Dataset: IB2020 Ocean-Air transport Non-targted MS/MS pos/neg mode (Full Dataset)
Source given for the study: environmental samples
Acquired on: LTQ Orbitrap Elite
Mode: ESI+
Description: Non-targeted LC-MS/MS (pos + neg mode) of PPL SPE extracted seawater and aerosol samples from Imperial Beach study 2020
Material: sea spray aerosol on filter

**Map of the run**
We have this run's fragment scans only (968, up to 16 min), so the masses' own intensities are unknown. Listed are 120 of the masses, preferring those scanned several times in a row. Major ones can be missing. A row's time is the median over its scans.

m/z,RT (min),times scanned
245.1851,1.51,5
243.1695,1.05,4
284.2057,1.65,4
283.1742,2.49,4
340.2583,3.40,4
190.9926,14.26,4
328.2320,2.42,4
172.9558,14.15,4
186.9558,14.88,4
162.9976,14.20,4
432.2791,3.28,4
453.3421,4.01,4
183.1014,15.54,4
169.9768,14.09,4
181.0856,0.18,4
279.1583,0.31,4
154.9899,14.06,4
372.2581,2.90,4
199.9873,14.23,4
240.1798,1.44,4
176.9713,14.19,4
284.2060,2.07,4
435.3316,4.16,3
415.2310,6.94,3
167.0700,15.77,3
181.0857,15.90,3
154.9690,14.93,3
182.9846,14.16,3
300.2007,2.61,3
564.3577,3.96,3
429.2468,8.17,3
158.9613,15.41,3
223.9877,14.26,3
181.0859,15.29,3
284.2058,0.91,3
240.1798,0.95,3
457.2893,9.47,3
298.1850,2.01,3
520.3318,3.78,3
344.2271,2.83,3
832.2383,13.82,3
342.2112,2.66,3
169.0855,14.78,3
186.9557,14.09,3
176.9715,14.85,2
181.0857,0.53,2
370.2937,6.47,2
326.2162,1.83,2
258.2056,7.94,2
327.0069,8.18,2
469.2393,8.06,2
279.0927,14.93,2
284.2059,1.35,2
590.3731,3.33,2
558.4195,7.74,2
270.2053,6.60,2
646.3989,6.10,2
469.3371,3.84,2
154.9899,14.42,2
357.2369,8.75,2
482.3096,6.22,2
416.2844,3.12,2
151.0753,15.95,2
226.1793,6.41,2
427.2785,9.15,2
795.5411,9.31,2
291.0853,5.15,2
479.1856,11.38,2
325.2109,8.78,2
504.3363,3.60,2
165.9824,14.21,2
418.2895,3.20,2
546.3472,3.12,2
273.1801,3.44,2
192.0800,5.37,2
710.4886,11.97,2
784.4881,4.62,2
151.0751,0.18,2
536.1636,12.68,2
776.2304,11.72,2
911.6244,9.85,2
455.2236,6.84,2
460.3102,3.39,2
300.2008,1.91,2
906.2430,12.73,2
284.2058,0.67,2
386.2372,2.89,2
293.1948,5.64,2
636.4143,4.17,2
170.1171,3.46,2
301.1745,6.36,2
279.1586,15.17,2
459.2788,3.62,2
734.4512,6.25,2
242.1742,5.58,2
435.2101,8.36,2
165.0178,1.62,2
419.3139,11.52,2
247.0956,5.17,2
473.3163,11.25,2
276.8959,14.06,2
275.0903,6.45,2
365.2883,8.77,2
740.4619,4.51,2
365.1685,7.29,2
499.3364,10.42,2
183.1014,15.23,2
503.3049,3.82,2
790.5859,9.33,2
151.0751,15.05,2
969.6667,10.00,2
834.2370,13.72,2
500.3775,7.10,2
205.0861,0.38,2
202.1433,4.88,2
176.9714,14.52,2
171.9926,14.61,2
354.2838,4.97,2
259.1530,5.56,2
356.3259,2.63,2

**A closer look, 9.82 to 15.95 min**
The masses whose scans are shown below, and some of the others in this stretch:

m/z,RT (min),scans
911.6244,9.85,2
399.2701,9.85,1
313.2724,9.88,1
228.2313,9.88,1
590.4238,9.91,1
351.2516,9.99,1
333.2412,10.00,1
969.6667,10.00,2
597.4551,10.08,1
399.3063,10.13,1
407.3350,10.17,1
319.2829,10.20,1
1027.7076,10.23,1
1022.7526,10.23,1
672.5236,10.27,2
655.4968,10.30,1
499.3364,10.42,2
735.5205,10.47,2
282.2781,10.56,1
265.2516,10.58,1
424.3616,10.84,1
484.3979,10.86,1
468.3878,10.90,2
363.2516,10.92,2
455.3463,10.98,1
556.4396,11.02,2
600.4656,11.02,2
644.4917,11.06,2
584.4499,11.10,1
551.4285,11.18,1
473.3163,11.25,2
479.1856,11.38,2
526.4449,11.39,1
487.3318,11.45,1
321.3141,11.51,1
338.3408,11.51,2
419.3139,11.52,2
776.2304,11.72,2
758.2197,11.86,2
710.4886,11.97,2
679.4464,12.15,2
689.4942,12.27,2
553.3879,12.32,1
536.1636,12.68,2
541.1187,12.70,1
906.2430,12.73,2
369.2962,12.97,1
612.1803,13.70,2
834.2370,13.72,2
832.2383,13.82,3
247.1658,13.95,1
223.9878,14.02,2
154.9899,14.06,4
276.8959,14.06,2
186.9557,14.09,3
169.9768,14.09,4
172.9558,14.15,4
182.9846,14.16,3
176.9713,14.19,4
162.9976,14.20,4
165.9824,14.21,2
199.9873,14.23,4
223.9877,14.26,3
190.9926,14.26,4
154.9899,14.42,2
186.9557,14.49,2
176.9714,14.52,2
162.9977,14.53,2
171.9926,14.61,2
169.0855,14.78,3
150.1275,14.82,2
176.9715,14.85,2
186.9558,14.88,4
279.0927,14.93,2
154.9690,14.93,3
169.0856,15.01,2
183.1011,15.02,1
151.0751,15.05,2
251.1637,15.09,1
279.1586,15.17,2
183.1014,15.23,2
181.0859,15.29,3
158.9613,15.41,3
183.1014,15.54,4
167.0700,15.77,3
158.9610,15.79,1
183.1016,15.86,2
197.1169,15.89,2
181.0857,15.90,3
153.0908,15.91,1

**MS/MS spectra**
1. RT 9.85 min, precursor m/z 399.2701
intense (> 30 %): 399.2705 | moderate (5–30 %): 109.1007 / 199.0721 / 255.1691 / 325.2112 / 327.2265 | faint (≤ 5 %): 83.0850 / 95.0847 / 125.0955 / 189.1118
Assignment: Small ions: 125.0955 C8H13O+, 109.1007 C8H13+, 95.0847 C7H11+, 83.0850 C6H11+. No confident formula. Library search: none.

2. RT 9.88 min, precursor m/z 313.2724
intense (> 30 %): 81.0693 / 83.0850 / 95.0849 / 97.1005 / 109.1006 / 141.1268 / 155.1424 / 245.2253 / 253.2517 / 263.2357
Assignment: The ion is C19H37O3+. (p = 0.99) Class: Fatty Acyls.

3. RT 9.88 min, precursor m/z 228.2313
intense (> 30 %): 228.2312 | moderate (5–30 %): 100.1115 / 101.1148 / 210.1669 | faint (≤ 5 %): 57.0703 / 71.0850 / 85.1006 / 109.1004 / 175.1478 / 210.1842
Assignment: Ion formula probably C14H30NO+.

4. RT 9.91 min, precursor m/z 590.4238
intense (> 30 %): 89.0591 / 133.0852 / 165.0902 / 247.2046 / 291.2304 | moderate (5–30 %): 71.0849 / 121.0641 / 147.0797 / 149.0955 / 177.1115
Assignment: Tentatively CCCCCCCCCc1ccc(OCCOCCOCCOCCOCCOCCOCCOCCO)cc1 or a related isomer (C31H56O9, [M+NH4]+). (p = 0.52). Class: Phenol ethers.
Candidates for C31H56O9 [M+NH4]+, with the chance of each: CCCCCCCCCc1ccc(OCCOCCOCCOCCOCCOCCOCCOCCO)cc1: 30%; CCCCCCC(C)(C)c1ccc(OCCOCCOCCOCCOCCOCCOCCOCCO)cc1: 20%; not listed: 50%

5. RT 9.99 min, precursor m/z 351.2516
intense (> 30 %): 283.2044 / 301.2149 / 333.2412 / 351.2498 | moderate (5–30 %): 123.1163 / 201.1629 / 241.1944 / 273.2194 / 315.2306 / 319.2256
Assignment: The ion is C21H35O4+. (p = 1.00) Class: Prenol lipids.

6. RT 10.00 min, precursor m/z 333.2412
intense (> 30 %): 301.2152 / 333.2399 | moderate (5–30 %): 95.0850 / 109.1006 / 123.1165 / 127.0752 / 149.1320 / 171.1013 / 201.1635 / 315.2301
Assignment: The ion is C21H33O3+. (p = 1.00) Class: Prenol lipids.

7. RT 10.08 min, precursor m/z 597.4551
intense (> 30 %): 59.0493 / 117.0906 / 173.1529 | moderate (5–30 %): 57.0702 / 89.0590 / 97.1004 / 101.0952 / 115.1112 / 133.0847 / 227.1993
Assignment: The ion is C31H65O10+. (p = 0.99) Class: Organooxygen compounds.

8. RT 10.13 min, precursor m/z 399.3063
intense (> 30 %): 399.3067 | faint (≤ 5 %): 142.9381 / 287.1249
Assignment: The ion is C21H44NaO5+. This ion alone may not settle the call.

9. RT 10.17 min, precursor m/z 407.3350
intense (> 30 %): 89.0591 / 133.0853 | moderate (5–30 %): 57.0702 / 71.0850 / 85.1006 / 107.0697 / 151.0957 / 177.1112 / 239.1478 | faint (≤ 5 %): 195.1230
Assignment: [M+H]+ of C22H46O6. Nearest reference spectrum Laureth-5, CCCCCCCCCCCCOCCOCCOCCOCCOCCO; the fit is partial, so an isomer is as likely. The spectrum does not place double bonds or branches. (Organic oxygen compounds / Organooxygen compounds)

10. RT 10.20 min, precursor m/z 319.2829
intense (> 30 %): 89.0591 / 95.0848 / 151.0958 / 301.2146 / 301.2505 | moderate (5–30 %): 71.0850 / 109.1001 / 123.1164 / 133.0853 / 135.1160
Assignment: Tentatively Triethylene Glycol Monododecyl Ether, CCCCCCCCCCCCOCCOCCOCCO or a related isomer (C18H38O4, [M+H]+). (p = 0.58). Class: Organooxygen compounds.
Candidates for C18H38O4 [M+H]+, with the chance of each: Triethylene Glycol Monododecyl Ether, CCCCCCCCCCCCOCCOCCOCCO: 14%; 2-[2-[2-(5-methylundecoxy)ethoxy]ethoxy]ethanol, CCCCCCC(C)CCCCOCCOCCOCCO: 6%; not listed: 80%

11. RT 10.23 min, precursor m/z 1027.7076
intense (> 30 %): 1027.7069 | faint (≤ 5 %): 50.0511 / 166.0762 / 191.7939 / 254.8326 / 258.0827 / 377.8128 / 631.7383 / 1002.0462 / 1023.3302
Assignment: Ion formula probably C51H104NaO18+. This ion alone may not settle the call.

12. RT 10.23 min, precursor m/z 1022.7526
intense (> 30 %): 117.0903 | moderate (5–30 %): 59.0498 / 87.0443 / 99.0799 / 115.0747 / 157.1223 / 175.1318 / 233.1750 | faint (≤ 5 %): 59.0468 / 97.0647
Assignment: Tentatively CC(O)COC(C)COC(C)COC(C)COC(C)COC(C)COC(C)COC(C)COC(C)COC(C)COC(C)COC(C)COC(C)COC(C)COC(C)COC(C)COC(C)CO (C51H104O18, [M+NH4]+). (p = 0.58).
Candidates for C51H104O18 [M+NH4]+, with the chance of each: CC(O)COC(C)COC(C)COC(C)COC(C)COC(C)COC(C)COC(C)COC(C)COC(C)COC(C)COC(C)COC(C)COC(C)COC(C)COC(C)COC(C)CO: 58%; not listed: 42%

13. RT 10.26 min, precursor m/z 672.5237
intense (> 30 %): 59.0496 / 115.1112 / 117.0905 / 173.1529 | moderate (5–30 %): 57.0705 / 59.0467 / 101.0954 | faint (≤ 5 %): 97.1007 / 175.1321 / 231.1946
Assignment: Ion C34H74NO11+, likely [M+NH4]+ of C34H70O11; structure open. (p = 0.83). Class: Organooxygen compounds.
Candidates for C34H70O11 [M+NH4]+, with the chance of each: CCCCOC(C)COC(C)COC(C)COC(C)COC(C)COC(C)COC(C)COC(C)COC(C)COC(C)CO: 23%; CCCCOCC(C)OCC(C)OCC(C)OCC(C)OCC(C)OCC(C)OCC(C)OCC(C)OCC(C)OCC(C)O (in silico): 15%; not listed: 62%

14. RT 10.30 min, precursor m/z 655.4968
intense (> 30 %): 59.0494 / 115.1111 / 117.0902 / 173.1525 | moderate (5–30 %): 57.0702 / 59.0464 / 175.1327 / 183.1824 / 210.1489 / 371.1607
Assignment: Comes out with scan 13, and together they fit one molecule, C34H70O11, as [M+NH4]+ there and [M+H]+ here. So this ion is probably C34H71O11+.
Candidates for C34H70O11 [M+H]+, with the chance of each: CCCCOC(C)COC(C)COC(C)COC(C)COC(C)COC(C)COC(C)COC(C)COC(C)COC(C)CO: 25%; CCCCOCC(C)OCC(C)OCC(C)OCC(C)OCC(C)OCC(C)OCC(C)OCC(C)OCC(C)OCC(C)O (in silico): 13%; not listed: 62%

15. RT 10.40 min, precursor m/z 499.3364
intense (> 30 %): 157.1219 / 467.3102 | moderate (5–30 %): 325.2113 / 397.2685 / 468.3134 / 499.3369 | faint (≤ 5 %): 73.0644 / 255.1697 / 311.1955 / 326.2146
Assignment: Precursor loses CH4O to 467.3102. Small ions: 157.1219 C9H17O2+. Candidate ion formulas, none certain: C26H47N2O7+ 0.30. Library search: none.

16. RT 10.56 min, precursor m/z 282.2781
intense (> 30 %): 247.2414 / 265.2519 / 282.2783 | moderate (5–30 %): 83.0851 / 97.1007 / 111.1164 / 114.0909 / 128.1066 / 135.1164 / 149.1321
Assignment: Precursor loses NH3 to 265.2519, H2O + NH3 to 247.2414. A weak lead: FA 18:1 amide, C18H35NO, [M+H]+. (p = 0.51)

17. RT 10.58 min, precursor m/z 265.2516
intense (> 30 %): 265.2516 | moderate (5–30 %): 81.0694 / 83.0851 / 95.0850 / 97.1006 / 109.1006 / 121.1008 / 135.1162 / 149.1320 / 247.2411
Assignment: Appears at about the same time as scan 16, and the two masses fit one molecule, C18H35NO, as [M+H]+ there and [M+H-NH3]+ here. So this ion is probably C18H33O+.

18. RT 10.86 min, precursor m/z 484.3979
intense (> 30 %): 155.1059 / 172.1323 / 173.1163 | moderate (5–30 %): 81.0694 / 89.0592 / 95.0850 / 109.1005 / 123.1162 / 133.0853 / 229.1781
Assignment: The ion is C28H54NO5+. (p = 0.96)

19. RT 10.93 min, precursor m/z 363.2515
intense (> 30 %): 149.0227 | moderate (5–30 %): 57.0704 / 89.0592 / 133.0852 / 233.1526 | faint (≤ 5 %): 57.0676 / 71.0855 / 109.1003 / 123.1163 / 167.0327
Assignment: Ion C22H35O4+, likely [M+H]+ of C22H34O4; structure open. (p = 0.95). Class: Benzene and substituted derivatives.
Candidates for C22H34O4 [M+H]+, with the chance of each: Diisoheptyl phthalate, CC(C)CCCCOC(=O)c1ccccc1C(=O)OCCCCC(C)C: 20%; Diheptyl phthalate, CCCCCCCOC(=O)c1ccccc1C(=O)OCCCCCCC: 20%; bis(2,4-dimethylpentan-3-yl) benzene-1,2-dicarboxylate, CC(C)C(OC(=O)c1ccccc1C(=O)OC(C(C)C)C(C)C)C(C)C: 5%; not listed: 55%

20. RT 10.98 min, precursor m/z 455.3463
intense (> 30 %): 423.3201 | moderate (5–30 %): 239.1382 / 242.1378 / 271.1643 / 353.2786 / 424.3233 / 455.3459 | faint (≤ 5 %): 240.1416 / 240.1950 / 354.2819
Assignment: Precursor loses CH4O to 423.3201. Ion C25H47N2O5+, likely [M+H]+ of C25H46N2O5; structure open. (p = 0.71)

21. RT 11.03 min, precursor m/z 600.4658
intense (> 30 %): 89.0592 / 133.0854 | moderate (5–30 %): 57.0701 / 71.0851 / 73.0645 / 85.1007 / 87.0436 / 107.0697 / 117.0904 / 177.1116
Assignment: Level 2: Polidocanol | C30H62O10 | [M+NH4]+ | O(CCOCCO)CCOCCOCCOCCOCCOCCOCCOCCCCCCCCCCCC Chain, branch and double-bond positions are not determined.

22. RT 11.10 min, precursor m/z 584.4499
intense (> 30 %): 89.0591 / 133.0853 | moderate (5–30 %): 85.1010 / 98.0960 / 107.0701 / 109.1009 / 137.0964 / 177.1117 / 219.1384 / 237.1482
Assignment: Ion formula probably C33H62NO7+. (p = 0.57)

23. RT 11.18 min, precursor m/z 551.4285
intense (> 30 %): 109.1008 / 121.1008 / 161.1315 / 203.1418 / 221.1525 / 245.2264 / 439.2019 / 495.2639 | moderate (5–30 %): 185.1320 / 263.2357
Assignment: Ion formula probably C33H59O6+. (p = 0.63)

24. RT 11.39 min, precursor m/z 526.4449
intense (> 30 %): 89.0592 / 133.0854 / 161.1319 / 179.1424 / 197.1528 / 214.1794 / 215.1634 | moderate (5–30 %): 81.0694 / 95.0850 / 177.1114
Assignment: The ion is C31H60NO5+. (p = 0.97)

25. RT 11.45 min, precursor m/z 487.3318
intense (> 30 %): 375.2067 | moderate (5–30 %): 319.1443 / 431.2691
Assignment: Ion C30H48O3P+, likely [M+H]+ of C30H47O3P; structure open. (p = 0.97).
Candidates for C30H47O3P [M+H]+, with the chance of each: CCP(=O)(Oc1ccc(C(C)(C)C)cc1C(C)(C)C)Oc1ccc(C(C)(C)C)cc1C(C)(C)C (in silico): 8%; bis(2,4-ditert-butyl-6-methylphenyl) hydrogen phosphite, Cc1cc(C(C)(C)C)cc(C(C)(C)C)c1OP(O)Oc1c(C)cc(C(C)(C)C)cc1C(C)(C)C: 6%; bis(2,4-ditert-butylphenyl) ethyl phosphite, CCOP(Oc1ccc(C(C)(C)C)cc1C(C)(C)C)Oc1ccc(C(C)(C)C)cc1C(C)(C)C: 4%; bis(2,6-ditert-butyl-4-methylphenyl) hydrogen phosphite, Cc1cc(C(C)(C)C)c(OP(O)Oc2c(C(C)(C)C)cc(C)cc2C(C)(C)C)c(C(C)(C)C)c1: 4%; not listed: 78%

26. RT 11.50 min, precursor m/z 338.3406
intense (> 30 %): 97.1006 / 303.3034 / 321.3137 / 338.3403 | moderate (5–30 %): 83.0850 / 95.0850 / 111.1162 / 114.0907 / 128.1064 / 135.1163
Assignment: FA 22:1 amide, C22H43NO, [M+H]+ (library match). The chain is known only by its carbons and double bonds.

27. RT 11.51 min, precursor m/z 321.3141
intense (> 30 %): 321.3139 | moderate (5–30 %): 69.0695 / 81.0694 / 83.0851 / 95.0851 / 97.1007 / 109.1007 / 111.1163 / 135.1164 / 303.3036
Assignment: Elutes with scan 26, and the two masses fit one molecule, C22H43NO, as [M+H]+ there and [M+H-NH3]+ here. The ion is then C22H41O+.

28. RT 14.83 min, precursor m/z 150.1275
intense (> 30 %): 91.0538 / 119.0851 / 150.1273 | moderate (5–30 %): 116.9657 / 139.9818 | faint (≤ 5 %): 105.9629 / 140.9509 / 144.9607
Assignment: The ion is C10H16N+. (p = 1.00)

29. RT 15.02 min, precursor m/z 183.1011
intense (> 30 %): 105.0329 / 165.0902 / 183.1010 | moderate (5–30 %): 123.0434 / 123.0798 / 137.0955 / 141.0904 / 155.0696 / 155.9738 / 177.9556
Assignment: Ion C10H15O3+, likely [M+H]+ of C10H14O3; structure open. (p = 0.77)

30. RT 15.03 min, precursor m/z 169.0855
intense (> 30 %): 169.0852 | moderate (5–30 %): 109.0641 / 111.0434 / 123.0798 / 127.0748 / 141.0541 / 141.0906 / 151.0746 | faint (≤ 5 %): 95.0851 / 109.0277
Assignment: Ion C9H13O3+, likely [M+H]+ of C9H12O3; structure open. (p = 0.83).
Candidates for C9H12O3 [M+H]+, with the chance of each: 3-methyl-2-(3-oxobutyl)-2H-furan-5-one, CC(=O)CCC1OC(=O)C=C1C: 11%; 3,5-dimethyl-5-(2-oxopropyl)furan-2-one, CC(=O)CC1(C)C=C(C)C(=O)O1: 4%; 8-oxaspiro[4.5]decane-7,9-dione, O=C1CC2(CCCC2)CC(=O)O1: 3%; not listed: 82%

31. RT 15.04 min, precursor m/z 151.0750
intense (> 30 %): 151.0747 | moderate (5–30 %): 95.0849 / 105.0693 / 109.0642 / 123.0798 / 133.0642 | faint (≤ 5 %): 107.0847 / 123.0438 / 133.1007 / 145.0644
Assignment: Comes out with scan 30, and together they fit one molecule, C9H12O3, as [M+H]+ there and [M+H-H2O]+ here. The ion is then C9H11O2+.

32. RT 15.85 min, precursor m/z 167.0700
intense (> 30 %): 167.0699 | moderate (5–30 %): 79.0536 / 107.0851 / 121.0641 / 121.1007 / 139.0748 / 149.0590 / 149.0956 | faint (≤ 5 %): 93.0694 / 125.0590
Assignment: The ion is C9H11O3+. (p = 1.00)

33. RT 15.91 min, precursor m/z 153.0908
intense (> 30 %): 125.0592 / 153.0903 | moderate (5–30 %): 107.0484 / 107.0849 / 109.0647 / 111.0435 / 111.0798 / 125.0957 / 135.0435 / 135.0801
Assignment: The ion is C9H13O2+. (p = 1.00)

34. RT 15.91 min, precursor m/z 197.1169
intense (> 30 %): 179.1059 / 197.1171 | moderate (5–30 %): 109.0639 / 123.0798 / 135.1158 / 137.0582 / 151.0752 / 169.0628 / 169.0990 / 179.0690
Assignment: Ion C11H17O3+, likely [M+H]+ of C11H16O3; structure open. (p = 0.92).
Candidates for C11H16O3 [M+H]+, with the chance of each: Loliolide, CC1(C)CC(O)CC2(C)OC(=O)C=C12: 44%; not listed: 56%

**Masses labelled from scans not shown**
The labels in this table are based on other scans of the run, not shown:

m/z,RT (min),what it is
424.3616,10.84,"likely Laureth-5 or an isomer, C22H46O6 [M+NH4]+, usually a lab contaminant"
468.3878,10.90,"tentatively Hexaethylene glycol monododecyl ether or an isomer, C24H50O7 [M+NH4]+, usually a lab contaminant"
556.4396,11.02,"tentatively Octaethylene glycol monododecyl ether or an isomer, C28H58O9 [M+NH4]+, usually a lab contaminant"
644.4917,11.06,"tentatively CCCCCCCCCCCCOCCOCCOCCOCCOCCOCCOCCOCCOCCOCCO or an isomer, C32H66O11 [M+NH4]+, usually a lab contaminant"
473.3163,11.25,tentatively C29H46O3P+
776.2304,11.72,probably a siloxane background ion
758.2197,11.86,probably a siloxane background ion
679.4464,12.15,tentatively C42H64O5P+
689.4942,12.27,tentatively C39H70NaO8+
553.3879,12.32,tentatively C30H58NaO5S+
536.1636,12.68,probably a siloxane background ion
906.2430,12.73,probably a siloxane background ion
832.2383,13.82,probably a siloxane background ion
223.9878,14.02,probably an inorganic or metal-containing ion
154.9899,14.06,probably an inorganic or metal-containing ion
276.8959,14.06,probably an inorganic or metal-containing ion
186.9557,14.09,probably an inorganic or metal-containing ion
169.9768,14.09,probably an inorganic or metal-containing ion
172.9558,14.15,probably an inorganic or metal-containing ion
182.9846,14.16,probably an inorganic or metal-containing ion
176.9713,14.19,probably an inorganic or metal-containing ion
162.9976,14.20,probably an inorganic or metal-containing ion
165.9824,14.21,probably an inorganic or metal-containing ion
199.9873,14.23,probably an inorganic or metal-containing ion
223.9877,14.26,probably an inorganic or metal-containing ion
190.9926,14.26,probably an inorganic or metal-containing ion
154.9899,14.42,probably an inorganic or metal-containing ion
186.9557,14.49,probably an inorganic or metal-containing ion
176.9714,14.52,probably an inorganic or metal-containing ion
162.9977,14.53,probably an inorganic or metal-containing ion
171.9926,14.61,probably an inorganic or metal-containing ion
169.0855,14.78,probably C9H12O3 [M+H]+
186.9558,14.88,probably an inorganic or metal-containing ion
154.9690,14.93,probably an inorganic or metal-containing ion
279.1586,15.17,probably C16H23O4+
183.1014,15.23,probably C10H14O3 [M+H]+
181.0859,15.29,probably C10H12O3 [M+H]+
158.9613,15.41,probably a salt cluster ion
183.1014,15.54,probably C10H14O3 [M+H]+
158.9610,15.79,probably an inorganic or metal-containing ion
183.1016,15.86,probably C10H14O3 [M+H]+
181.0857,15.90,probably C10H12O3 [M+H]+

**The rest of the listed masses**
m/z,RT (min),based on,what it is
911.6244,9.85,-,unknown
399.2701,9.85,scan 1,unknown
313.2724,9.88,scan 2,C19H37O3+
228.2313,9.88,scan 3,tentatively C14H30NO+
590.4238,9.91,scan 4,"tentatively CCCCCCCCCc1ccc(OCCOCCOCCOCCOCCOCCOCCOCCO)cc1 or an isomer, C31H56O9 [M+NH4]+, usually a lab contaminant"
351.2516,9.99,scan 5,C21H35O4+
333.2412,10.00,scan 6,C21H33O3+
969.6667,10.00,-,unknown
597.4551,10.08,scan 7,C31H65O10+
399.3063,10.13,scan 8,probably C21H44NaO5+
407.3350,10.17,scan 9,"tentatively Laureth-5 or an isomer, C22H46O6 [M+H]+, usually a lab contaminant"
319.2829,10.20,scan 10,"tentatively Triethylene Glycol Monododecyl Ether or an isomer, C18H38O4 [M+H]+, usually a lab contaminant"
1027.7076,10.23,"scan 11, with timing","probably [M+Na]+ of the molecule that gives 1022.7526 (C51H104O18), usually a lab contaminant"
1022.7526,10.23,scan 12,"tentatively CC(O)COC(C)COC(C)COC(C)COC(C)COC(C)COC(C)COC(C)COC(C)COC(C)COC(C)COC(C)COC(C)COC(C)COC(C)COC(C)COC(C)CO, C51H104O18 [M+NH4]+, usually a lab contaminant"
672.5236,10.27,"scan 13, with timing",probably [M+NH4]+ of the molecule that gives 655.4968 (C34H70O11)
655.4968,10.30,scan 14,probably C34H70O11 [M+H]+
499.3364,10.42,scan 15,unknown
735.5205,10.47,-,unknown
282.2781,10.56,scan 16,"tentatively FA 18:1 amide, C18H35NO [M+H]+, usually a lab contaminant"
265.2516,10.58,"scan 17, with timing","probably [M+H-NH3]+ of the molecule that gives 282.2781 (tentatively FA 18:1 amide), usually a lab contaminant"
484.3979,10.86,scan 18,C28H54NO5+
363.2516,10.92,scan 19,probably C22H34O4 [M+H]+
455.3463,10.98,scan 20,probably C25H46N2O5 [M+H]+
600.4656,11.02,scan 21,"putatively Polidocanol or an isomer, C30H62O10 [M+NH4]+, usually a lab contaminant"
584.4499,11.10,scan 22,tentatively C33H62NO7+
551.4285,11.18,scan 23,tentatively C33H59O6+
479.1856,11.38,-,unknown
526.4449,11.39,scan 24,C31H60NO5+
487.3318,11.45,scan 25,probably C30H47O3P [M+H]+
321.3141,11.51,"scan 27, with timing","probably [M+H-NH3]+ of the molecule that gives 338.3408 (putatively FA 22:1 amide), usually a lab contaminant"
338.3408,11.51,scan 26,"putatively FA 22:1 amide, C22H43NO [M+H]+, usually a lab contaminant"
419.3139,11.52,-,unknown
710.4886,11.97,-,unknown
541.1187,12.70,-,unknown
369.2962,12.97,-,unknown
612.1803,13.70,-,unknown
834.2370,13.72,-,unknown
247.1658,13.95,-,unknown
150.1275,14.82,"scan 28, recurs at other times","C10H16N+ (perhaps background, or a peak's tail)"
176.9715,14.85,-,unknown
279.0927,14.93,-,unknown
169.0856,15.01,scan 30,probably C9H12O3 [M+H]+
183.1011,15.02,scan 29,probably C10H14O3 [M+H]+
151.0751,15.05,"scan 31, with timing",probably [M+H-H2O]+ of the molecule that gives 169.0856 (C9H12O3)
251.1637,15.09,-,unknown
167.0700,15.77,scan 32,C9H11O3+
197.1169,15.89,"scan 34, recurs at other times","probably C11H16O3 [M+H]+ (perhaps background, or a peak's tail)"
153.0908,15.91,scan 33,C9H13O2+

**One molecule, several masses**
- At 10.23 min, 2 masses probably come from one molecule, tentatively CC(O)COC(C)COC(C)COC(C)COC(C)COC(C)COC(C)COC(C)COC(C)COC(C)COC(C)COC(C)COC(C)COC(C)COC(C)COC(C)COC(C)CO (C51H104O18), usually a lab contaminant: 1022.7526 [M+NH4]+ and 1027.7076 [M+Na]+.
- At 10.30 min, 2 masses probably come from one molecule, C34H70O11: 655.4968 [M+H]+ and 672.5236 [M+NH4]+.
- At 10.56 min, 2 masses probably come from one molecule, tentatively FA 18:1 amide (C18H35NO), usually a lab contaminant: 282.2781 [M+H]+ and 265.2516 [M+H-NH3]+.
- At 11.51 min, 2 masses probably come from one molecule, putatively FA 22:1 amide (C22H43NO), usually a lab contaminant: 338.3408 [M+H]+ and 321.3141 [M+H-NH3]+.
- At 15.01 min, 2 masses probably come from one molecule, C9H12O3: 169.0856 [M+H]+ and 151.0751 [M+H-H2O]+.